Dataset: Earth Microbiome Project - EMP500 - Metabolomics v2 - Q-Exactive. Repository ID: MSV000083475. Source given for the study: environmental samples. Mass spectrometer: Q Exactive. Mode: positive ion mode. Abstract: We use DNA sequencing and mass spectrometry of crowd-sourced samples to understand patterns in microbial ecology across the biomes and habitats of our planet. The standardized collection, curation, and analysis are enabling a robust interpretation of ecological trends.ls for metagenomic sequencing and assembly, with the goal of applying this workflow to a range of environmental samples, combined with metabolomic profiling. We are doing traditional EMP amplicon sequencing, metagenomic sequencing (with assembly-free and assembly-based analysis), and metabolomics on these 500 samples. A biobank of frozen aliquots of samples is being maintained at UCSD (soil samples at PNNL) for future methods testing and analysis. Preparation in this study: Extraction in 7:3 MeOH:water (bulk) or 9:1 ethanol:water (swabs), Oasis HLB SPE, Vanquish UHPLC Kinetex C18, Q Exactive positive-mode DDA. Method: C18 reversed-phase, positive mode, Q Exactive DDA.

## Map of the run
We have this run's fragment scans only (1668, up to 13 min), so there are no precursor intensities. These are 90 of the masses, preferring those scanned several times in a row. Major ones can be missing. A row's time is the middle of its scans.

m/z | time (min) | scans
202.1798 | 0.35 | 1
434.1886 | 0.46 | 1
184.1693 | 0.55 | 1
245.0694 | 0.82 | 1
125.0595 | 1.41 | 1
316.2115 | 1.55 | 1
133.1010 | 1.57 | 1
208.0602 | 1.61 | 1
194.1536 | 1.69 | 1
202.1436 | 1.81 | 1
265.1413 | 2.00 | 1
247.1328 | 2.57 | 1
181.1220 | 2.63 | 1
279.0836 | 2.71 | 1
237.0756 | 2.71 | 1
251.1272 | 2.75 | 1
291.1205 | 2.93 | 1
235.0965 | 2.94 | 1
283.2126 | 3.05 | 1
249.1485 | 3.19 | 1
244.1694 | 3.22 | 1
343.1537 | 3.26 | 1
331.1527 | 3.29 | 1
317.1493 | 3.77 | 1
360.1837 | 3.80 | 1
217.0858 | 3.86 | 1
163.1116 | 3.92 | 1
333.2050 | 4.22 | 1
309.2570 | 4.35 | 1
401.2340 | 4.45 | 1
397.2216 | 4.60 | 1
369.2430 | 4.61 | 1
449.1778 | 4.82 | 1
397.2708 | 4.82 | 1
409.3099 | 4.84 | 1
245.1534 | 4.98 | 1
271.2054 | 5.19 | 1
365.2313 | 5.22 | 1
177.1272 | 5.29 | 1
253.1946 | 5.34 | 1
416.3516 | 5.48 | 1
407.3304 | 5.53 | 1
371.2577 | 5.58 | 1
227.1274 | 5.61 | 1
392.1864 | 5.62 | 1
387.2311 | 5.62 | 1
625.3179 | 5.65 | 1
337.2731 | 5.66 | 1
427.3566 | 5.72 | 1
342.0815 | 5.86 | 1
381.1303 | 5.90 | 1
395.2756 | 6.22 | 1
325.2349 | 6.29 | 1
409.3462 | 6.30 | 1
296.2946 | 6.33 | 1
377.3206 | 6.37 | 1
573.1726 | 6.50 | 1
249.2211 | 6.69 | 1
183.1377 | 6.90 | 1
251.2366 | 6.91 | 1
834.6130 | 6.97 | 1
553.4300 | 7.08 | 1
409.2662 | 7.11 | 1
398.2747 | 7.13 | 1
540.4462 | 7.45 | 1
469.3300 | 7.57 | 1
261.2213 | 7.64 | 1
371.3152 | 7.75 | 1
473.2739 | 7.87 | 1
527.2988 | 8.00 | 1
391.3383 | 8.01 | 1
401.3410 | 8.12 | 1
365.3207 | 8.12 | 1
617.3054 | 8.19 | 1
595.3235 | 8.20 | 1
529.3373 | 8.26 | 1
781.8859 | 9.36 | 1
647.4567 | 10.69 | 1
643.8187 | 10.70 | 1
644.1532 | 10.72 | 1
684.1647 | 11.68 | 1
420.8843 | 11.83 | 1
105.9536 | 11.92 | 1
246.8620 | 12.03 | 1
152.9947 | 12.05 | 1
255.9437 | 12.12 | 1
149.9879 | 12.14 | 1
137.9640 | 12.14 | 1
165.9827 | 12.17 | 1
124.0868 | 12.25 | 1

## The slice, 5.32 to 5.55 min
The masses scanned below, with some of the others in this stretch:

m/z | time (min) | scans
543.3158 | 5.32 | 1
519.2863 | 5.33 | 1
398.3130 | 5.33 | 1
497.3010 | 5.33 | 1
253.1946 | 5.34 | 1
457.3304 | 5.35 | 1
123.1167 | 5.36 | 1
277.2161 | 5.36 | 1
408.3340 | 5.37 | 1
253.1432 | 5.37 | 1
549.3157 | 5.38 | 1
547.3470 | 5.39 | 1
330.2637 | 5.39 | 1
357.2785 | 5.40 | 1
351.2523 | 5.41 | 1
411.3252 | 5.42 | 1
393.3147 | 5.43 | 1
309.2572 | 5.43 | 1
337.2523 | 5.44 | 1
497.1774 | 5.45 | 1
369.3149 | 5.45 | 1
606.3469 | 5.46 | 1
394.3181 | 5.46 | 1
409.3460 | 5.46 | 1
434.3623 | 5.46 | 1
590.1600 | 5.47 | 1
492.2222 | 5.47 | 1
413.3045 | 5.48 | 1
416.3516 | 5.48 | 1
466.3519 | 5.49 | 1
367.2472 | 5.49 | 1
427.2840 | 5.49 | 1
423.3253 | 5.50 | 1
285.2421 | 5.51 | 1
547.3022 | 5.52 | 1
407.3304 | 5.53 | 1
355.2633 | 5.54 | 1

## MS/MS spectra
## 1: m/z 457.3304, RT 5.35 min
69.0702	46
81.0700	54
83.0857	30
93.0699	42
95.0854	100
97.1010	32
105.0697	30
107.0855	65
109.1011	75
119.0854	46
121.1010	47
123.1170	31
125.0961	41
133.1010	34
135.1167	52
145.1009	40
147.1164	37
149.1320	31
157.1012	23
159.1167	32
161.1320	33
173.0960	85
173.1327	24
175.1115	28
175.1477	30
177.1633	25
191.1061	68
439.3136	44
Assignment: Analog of Ergosterol peroxide (CC(C)C(C)C=CC(C)C1CCC2C1(C)CCC1C23C=CC2(CC(O)CCC12C)OO3); mass difference +27.9949, +CO. 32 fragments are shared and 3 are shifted. Likely C29H44O4, observed as [M+H]+. Treat the relationship as a lead only.
Annotated peaks: 69.0702 C5H9+; 81.0700 C6H9+; 83.0857 C6H11+; 93.0699 C7H9+; 95.0854 C7H11+; 97.1010 C7H13+; 105.0697 C8H9+; 107.0855 C8H11+; 109.1011 C8H13+; 119.0854 C9H11+; 123.1170 C9H15+; 125.0961 C8H13O+; 135.1167 C10H15+; 145.1009 C11H13+; 147.1164 C11H15+; 149.1320 C11H17+; 157.1012 C12H13+; 159.1167 C12H15+; 161.1320 C12H17+; 173.0960 C12H13O+; 173.1327 C13H17+; 175.1115 C12H15O+; 175.1477 C13H19+; 177.1633 C13H21+; 191.1061 C12H15O2+

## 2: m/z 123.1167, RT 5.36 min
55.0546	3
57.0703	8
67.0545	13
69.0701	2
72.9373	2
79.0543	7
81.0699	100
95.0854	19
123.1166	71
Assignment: The ion is C9H15+. Possibly formed in the source. (p = 1.00).
Annotated peaks: 57.0703 C4H9+ (loss of C5H6); 67.0545 C5H7+ (loss of C4H8); 79.0543 C6H7+ (loss of C3H8); 81.0699 C6H9+ (loss of C3H6); 95.0854 C7H11+ (loss of C2H4); 123.1166 C9H15+ (precursor)

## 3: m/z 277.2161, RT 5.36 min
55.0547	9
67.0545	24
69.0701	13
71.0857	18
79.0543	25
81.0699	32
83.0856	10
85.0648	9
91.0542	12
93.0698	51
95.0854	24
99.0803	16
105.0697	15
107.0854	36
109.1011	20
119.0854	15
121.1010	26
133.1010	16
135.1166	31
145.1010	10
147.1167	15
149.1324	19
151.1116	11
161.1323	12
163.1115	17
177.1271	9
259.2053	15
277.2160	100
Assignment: The ion is C18H29O2+. (p = 1.00).
Annotated peaks: 55.0547 C4H7+; 67.0545 C5H7+; 69.0701 C5H9+; 71.0857 C5H11+; 79.0543 C6H7+; 81.0699 C6H9+; 83.0856 C6H11+; 85.0648 C5H9O+; 91.0542 C7H7+; 93.0698 C7H9+; 95.0854 C7H11+; 99.0803 C6H11O+; 105.0697 C8H9+; 107.0854 C8H11+; 109.1011 C8H13+; 119.0854 C9H11+; 135.1166 C10H15+; 145.1010 C11H13+; 147.1167 C11H15+; 149.1324 C11H17+; 151.1116 C10H15O+; 161.1323 C12H17+; 163.1115 C11H15O+; 177.1271 C12H17O+; 259.2053 C18H27O+ (loss of H2O); 277.2160 C18H29O2+ (precursor)

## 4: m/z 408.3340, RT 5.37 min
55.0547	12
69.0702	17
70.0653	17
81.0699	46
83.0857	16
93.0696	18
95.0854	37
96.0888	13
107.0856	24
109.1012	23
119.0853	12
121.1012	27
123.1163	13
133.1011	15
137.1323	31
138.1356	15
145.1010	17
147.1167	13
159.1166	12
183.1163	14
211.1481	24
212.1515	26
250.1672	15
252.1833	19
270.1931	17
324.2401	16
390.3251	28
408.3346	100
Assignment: Small ions: 159.1166 C12H15+, 147.1167 C11H15+, 145.1010 C11H13+, 137.1323 C10H17+, 123.1163 C9H15+, 119.0853 C9H11+, 109.1012 C8H13+, 107.0856 C8H11+, 95.0854 C7H11+, 93.0696 C7H9+, 83.0857 C6H11+, 81.0699 C6H9+, 70.0653 C4H8N+, 69.0702 C5H9+, 55.0547 C4H7+. Commonly read as 70.0653 (proline immonium), though other structures fit. No formula scored well. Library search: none.

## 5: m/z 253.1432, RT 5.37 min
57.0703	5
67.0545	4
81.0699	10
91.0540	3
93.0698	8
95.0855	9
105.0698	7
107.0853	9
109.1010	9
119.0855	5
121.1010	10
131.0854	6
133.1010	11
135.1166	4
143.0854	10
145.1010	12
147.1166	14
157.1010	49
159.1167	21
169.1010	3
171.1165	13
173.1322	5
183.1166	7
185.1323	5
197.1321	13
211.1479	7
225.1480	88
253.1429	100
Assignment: Likely formula C14H20O4 ([M+H]+, ion C14H21O4+). (p = 0.92).
Annotated peaks: 57.0703 C4H9+; 67.0545 C5H7+; 81.0699 C6H9+; 93.0698 C7H9+; 95.0855 C7H11+; 105.0698 C8H9+; 107.0853 C8H11+; 109.1010 C8H13+; 119.0855 C9H11+; 131.0854 C10H11+; 135.1166 C10H15+; 143.0854 C11H11+; 145.1010 C11H13+; 147.1166 C11H15+; 157.1010 C12H13+; 159.1167 C12H15+ (loss of C2H6O4); 171.1165 C13H15+; 173.1322 C13H17+ (loss of CH4O4); 225.1480 C13H21O3+ (loss of CO); 253.1429 C14H21O4+ (precursor)

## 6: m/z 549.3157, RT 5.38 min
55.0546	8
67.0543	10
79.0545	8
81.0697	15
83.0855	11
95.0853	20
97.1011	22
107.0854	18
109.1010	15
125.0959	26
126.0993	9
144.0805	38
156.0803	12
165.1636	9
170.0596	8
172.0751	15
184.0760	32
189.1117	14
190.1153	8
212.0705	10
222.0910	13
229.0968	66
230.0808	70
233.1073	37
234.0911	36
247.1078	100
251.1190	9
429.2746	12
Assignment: Small ions: 172.0751 C11H10NO+, 165.1636 C12H21+, 156.0803 C11H10N+, 144.0805 C10H10N+, 125.0959 C8H13O+, 109.1010 C8H13+, 107.0854 C8H11+, 97.1011 C7H13+, 95.0853 C7H11+, 83.0855 C6H11+, 81.0697 C6H9+, 79.0545 C6H7+, 67.0543 C5H7+, 55.0546 C4H7+. Formula candidates: C29H45N2O8+, score 0.22. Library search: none.

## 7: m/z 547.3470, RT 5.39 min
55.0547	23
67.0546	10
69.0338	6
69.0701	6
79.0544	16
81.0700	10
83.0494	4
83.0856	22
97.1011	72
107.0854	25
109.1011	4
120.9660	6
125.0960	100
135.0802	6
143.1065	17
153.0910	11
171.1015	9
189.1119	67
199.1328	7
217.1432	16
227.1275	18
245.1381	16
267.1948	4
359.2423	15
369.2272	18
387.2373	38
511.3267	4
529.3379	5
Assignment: Likely formula C28H50O10 ([M+H]+, ion C28H51O10+). (p = 0.83).
Annotated peaks: 55.0547 C4H7+; 67.0546 C5H7+; 69.0338 C4H5O+; 69.0701 C5H9+; 79.0544 C6H7+; 81.0700 C6H9+; 83.0494 C5H7O+; 83.0856 C6H11+; 97.1011 C7H13+; 107.0854 C8H11+; 125.0960 C8H13O+; 135.0802 C9H11O+; 143.1065 C8H15O2+; 153.0910 C9H13O2+; 171.1015 C9H15O3+; 189.1119 C9H17O4+; 199.1328 C11H19O3+; 217.1432 C11H21O4+; 227.1275 C12H19O4+; 245.1381 C12H21O5+; 267.1948 C16H27O3+; 359.2423 C19H35O6+; 369.2272 C20H33O6+; 387.2373 C20H35O7+; 511.3267 C28H47O8+ (loss of 2 H2O); 529.3379 C28H49O9+ (loss of H2O)

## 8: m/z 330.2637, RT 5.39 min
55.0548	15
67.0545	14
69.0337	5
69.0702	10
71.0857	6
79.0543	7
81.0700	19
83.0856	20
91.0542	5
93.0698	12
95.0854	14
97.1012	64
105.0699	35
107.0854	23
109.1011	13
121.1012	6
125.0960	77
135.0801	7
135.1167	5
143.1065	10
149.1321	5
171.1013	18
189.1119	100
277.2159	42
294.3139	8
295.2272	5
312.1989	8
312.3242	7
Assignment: Likely formula C18H32O4 ([M+NH4]+, ion C18H36NO4+). (p = 0.72). Class: Fatty Acyls.
Annotated peaks: 55.0548 C4H7+; 67.0545 C5H7+; 69.0337 C4H5O+; 69.0702 C5H9+; 71.0857 C5H11+; 79.0543 C6H7+; 81.0700 C6H9+; 83.0856 C6H11+; 91.0542 C7H7+; 93.0698 C7H9+; 95.0854 C7H11+; 97.1012 C7H13+; 105.0699 C8H9+; 107.0854 C8H11+; 109.1011 C8H13+; 125.0960 C8H13O+; 135.0801 C9H11O+; 135.1167 C10H15+; 143.1065 C8H15O2+; 149.1321 C11H17+; 171.1013 C9H15O3+; 189.1119 C9H17O4+; 277.2159 C18H29O2+ (loss of 2 H2O + NH3); 295.2272 C18H31O3+ (loss of H2O + NH3)
Chance of each structure for C18H32O4 [M+NH4]+: 9-[(Z)-non-2-enoxy]-9-oxononanoic acid, CCCCCCC=CCOC(=O)CCCCCCCC(=O)O (49%); something else (51%)

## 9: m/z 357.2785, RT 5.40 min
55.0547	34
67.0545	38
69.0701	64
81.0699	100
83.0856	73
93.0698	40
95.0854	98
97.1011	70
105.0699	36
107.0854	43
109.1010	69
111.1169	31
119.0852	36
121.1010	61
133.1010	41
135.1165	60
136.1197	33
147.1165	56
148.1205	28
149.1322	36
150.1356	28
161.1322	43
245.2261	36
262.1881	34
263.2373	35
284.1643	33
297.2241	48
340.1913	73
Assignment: The ion is C24H37O2+. (p = 0.96).
Annotated peaks: 55.0547 C4H7+; 67.0545 C5H7+; 69.0701 C5H9+; 81.0699 C6H9+; 83.0856 C6H11+; 93.0698 C7H9+; 95.0854 C7H11+; 97.1011 C7H13+; 105.0699 C8H9+; 107.0854 C8H11+; 109.1010 C8H13+; 111.1169 C8H15+; 119.0852 C9H11+; 135.1165 C10H15+; 147.1165 C11H15+; 149.1322 C11H17+; 161.1322 C12H17+; 245.2261 C18H29+; 263.2373 C18H31O+ (loss of C6H6O)

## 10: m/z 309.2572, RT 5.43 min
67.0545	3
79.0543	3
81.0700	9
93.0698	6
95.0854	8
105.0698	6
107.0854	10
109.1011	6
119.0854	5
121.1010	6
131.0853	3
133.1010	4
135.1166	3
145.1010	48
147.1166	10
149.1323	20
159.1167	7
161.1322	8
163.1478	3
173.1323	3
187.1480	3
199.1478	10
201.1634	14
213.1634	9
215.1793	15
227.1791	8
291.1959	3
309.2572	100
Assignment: Tentative composition C23H33+. This spectrum alone may not be enough to confirm it. (p = 0.63).
Annotated peaks: 67.0545 C5H7+; 79.0543 C6H7+; 81.0700 C6H9+; 93.0698 C7H9+; 95.0854 C7H11+; 105.0698 C8H9+; 107.0854 C8H11+; 109.1011 C8H13+; 119.0854 C9H11+; 131.0853 C10H11+; 135.1166 C10H15+; 145.1010 C11H13+; 147.1166 C11H15+; 149.1323 C11H17+; 159.1167 C12H15+; 161.1322 C12H17+; 163.1478 C12H19+; 173.1323 C13H17+; 187.1480 C14H19+; 199.1478 C15H19+; 201.1634 C15H21+; 213.1634 C16H21+ (loss of C7H12); 215.1793 C16H23+ (loss of C7H10); 227.1791 C17H23+ (loss of C6H10); 309.2572 C23H33+ (precursor)

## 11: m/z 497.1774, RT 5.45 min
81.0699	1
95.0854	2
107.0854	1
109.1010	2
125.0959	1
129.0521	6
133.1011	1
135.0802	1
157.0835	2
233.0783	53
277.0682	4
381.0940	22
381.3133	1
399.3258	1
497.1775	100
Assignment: Tentative composition C25H30NaO9+. A better scan would help confirm this. (p = 0.77).
Annotated peaks: 129.0521 C4H10NaO3+; 233.0783 C11H14NaO4+; 277.0682 C12H14NaO6+; 381.0940 C19H18NaO7+; 497.1775 C25H30NaO9+ (precursor)

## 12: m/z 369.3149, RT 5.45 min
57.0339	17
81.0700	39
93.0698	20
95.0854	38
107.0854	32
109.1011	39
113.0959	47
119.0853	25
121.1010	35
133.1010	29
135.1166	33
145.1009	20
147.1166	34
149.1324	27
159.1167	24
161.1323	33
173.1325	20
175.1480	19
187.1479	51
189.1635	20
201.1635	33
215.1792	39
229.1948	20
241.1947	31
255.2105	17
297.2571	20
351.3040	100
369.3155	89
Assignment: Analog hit: 24-oxocholesterol (LMST01010133) | CC(C)C(=O)CCC(C)C1CCC2C3CC=C4CC(O)CCC4(C)C3CCC12C | [M+H-H2O]+ | delta -14.0157 | -CH2. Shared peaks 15, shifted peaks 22. That gives C26H41O+. The scaffold is a hypothesis.
Annotated peaks: 57.0339 C3H5O+; 81.0700 C6H9+; 93.0698 C7H9+; 95.0854 C7H11+; 107.0854 C8H11+; 109.1011 C8H13+; 113.0959 C7H13O+; 119.0853 C9H11+; 135.1166 C10H15+; 145.1009 C11H13+; 147.1166 C11H15+; 149.1324 C11H17+; 159.1167 C12H15+; 161.1323 C12H17+; 173.1325 C13H17+; 175.1480 C13H19+; 187.1479 C14H19+; 189.1635 C14H21+; 201.1635 C15H21+; 215.1792 C16H23+; 229.1948 C17H25+; 241.1947 C18H25+; 255.2105 C19H27+; 297.2571 C22H33+ (loss of C4H8O); 351.3040 C26H39+ (loss of H2O); 369.3155 C26H41O+ (precursor)

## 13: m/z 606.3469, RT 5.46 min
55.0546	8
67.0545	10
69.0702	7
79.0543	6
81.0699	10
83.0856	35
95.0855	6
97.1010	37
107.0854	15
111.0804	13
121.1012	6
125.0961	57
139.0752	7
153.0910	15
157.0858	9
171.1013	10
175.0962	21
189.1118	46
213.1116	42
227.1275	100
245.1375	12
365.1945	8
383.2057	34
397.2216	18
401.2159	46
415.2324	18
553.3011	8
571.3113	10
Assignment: Tentative composition C29H52NO12+.
Annotated peaks: 55.0546 C4H7+; 67.0545 C5H7+; 69.0702 C5H9+; 79.0543 C6H7+; 81.0699 C6H9+; 83.0856 C6H11+; 95.0855 C7H11+; 97.1010 C7H13+; 107.0854 C8H11+; 111.0804 C7H11O+; 125.0961 C8H13O+; 139.0752 C8H11O2+; 153.0910 C9H13O2+; 157.0858 C8H13O3+; 171.1013 C9H15O3+; 175.0962 C8H15O4+; 189.1118 C9H17O4+; 213.1116 C11H17O4+; 227.1275 C12H19O4+; 245.1375 C12H21O5+; 383.2057 C20H31O7+; 397.2216 C21H33O7+; 401.2159 C20H33O8+; 415.2324 C21H35O8+; 553.3011 C29H45O10+ (loss of 2 H2O + NH3); 571.3113 C29H47O11+ (loss of H2O + NH3)

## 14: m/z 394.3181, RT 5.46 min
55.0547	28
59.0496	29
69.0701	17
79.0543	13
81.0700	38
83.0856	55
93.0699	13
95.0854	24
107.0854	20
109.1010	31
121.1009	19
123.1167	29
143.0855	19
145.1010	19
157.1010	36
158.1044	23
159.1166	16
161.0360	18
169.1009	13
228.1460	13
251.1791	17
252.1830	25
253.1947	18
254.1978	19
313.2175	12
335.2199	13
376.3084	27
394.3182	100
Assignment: Neutral losses: H2O to 376.3084. Small ions: 169.1009 C13H13+, 159.1166 C12H15+, 157.1010 C12H13+, 145.1010 C11H13+, 143.0855 C11H11+, 123.1167 C9H15+, 109.1010 C8H13+, 107.0854 C8H11+, 95.0854 C7H11+, 93.0699 C7H9+, 83.0856 C6H11+, 81.0700 C6H9+, 79.0543 C6H7+, 69.0701 C5H9+, 59.0496 C3H7O+, 55.0547 C4H7+. No formula scored well. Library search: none.

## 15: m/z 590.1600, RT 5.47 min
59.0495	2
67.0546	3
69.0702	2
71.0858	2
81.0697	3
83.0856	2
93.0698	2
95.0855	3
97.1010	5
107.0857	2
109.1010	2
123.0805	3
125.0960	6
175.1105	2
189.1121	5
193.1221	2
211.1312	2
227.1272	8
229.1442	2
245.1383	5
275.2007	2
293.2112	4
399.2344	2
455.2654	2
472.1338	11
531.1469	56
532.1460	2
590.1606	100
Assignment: Small ions: 125.0960 C8H13O+, 97.1010 C7H13+, 95.0855 C7H11+, 81.0697 C6H9+. Formula candidates: C22H34NNaO14P+, score 0.13. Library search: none.

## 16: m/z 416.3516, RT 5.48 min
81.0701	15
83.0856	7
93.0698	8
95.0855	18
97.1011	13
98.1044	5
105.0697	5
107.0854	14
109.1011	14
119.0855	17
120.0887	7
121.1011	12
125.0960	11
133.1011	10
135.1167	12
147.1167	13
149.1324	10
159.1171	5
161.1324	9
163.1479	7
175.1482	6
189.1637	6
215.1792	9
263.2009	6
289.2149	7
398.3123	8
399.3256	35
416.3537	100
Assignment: The ion is C27H46NO2+. (p = 0.99). Class: Steroids and steroid derivatives.
Annotated peaks: 81.0701 C6H9+; 83.0856 C6H11+; 93.0698 C7H9+; 95.0855 C7H11+; 97.1011 C7H13+; 105.0697 C8H9+; 107.0854 C8H11+; 109.1011 C8H13+; 119.0855 C9H11+; 125.0960 C8H13O+; 135.1167 C10H15+; 147.1167 C11H15+; 149.1324 C11H17+; 159.1171 C12H15+; 161.1324 C12H17+; 163.1479 C12H19+; 175.1482 C13H19+; 189.1637 C14H21+; 215.1792 C16H23+; 263.2009 C17H27O2+; 399.3256 C27H43O2+ (loss of NH3); 416.3537 C27H46NO2+ (precursor)

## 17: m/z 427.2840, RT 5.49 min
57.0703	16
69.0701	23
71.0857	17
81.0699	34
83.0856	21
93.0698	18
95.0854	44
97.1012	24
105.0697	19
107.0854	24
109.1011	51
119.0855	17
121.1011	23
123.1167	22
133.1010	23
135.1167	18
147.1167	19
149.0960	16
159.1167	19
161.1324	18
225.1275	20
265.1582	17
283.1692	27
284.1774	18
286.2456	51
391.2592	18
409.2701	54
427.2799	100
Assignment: Small ions: 161.1324 C12H17+, 159.1167 C12H15+, 149.0960 C10H13O+, 147.1167 C11H15+, 135.1167 C10H15+, 123.1167 C9H15+, 119.0855 C9H11+, 109.1011 C8H13+, 107.0854 C8H11+, 105.0697 C8H9+, 97.1012 C7H13+, 95.0854 C7H11+, 93.0698 C7H9+, 83.0856 C6H11+, 81.0699 C6H9+, 71.0857 C5H11+, 69.0701 C5H9+. No formula scored well. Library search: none.

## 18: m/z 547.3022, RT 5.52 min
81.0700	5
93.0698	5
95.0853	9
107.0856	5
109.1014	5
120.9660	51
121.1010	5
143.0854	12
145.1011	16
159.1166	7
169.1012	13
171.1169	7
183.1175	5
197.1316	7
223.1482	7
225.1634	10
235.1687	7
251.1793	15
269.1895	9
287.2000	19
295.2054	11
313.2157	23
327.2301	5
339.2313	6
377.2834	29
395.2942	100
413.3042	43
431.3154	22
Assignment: Tentative composition C26H47N2O8S+. This spectrum alone may not be enough to confirm it. (p = 0.57).
Annotated peaks: 81.0700 C6H9+; 93.0698 C7H9+; 95.0853 C7H11+; 107.0856 C8H11+; 109.1014 C8H13+; 143.0854 C11H11+; 145.1011 C11H13+; 159.1166 C12H15+; 169.1012 C13H13+; 171.1169 C13H15+; 183.1175 C14H15+; 197.1316 C15H17+; 225.1634 C17H21+; 235.1687 C15H23O2+; 269.1895 C19H25O+; 287.2000 C19H27O2+; 377.2834 C19H41N2O3S+; 395.2942 C19H43N2O4S+

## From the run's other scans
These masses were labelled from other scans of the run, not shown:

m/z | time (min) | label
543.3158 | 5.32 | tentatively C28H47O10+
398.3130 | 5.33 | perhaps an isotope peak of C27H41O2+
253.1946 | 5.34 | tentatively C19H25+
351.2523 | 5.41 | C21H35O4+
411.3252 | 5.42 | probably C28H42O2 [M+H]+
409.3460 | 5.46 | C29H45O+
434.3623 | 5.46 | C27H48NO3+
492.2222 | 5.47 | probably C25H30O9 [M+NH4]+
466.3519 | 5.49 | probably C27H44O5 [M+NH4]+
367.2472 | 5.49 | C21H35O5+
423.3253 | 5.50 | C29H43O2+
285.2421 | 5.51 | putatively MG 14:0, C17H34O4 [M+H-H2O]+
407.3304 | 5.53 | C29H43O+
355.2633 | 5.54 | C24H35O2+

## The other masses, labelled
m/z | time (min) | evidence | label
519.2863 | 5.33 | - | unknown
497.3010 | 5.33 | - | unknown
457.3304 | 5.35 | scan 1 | probably C29H44O4 [M+H]+
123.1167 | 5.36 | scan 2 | C9H15+
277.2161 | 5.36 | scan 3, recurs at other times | C18H29O2+ (perhaps background, or a peak's tail)
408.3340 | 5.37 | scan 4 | unknown
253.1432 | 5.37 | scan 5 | probably C14H20O4 [M+H]+
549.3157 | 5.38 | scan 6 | unknown
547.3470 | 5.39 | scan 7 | probably C28H50O10 [M+H]+
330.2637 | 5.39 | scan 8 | probably C18H32O4 [M+NH4]+
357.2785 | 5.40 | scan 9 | C24H37O2+
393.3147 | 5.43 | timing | probably [M+H-H2O]+ of the molecule that gives 411.3252 (C28H42O2)
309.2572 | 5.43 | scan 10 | tentatively C23H33+
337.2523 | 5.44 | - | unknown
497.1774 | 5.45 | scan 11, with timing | probably [M+Na]+ of the molecule that gives 492.2222 (C25H30O9)
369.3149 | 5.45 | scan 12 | C26H41O+
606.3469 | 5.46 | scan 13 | tentatively C29H52NO12+
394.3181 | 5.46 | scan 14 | unknown
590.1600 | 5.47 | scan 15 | unknown
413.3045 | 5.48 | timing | probably [M+H-2H2O]+ of the molecule that gives 466.3519 (C27H44O5)
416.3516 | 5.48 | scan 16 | C27H46NO2+
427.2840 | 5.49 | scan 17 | unknown
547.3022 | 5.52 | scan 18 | tentatively C26H47N2O8S+

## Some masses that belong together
- At 5.42 min, 2 masses probably come from one molecule, C28H42O2: 411.3252 [M+H]+ and 393.3147 [M+H-H2O]+.
- At 5.47 min, 2 masses probably come from one molecule, C25H30O9: 492.2222 [M+NH4]+ and 497.1774 [M+Na]+.
- At 5.49 min, 2 masses probably come from one molecule, C27H44O5: 466.3519 [M+NH4]+ and 413.3045 [M+H-2H2O]+.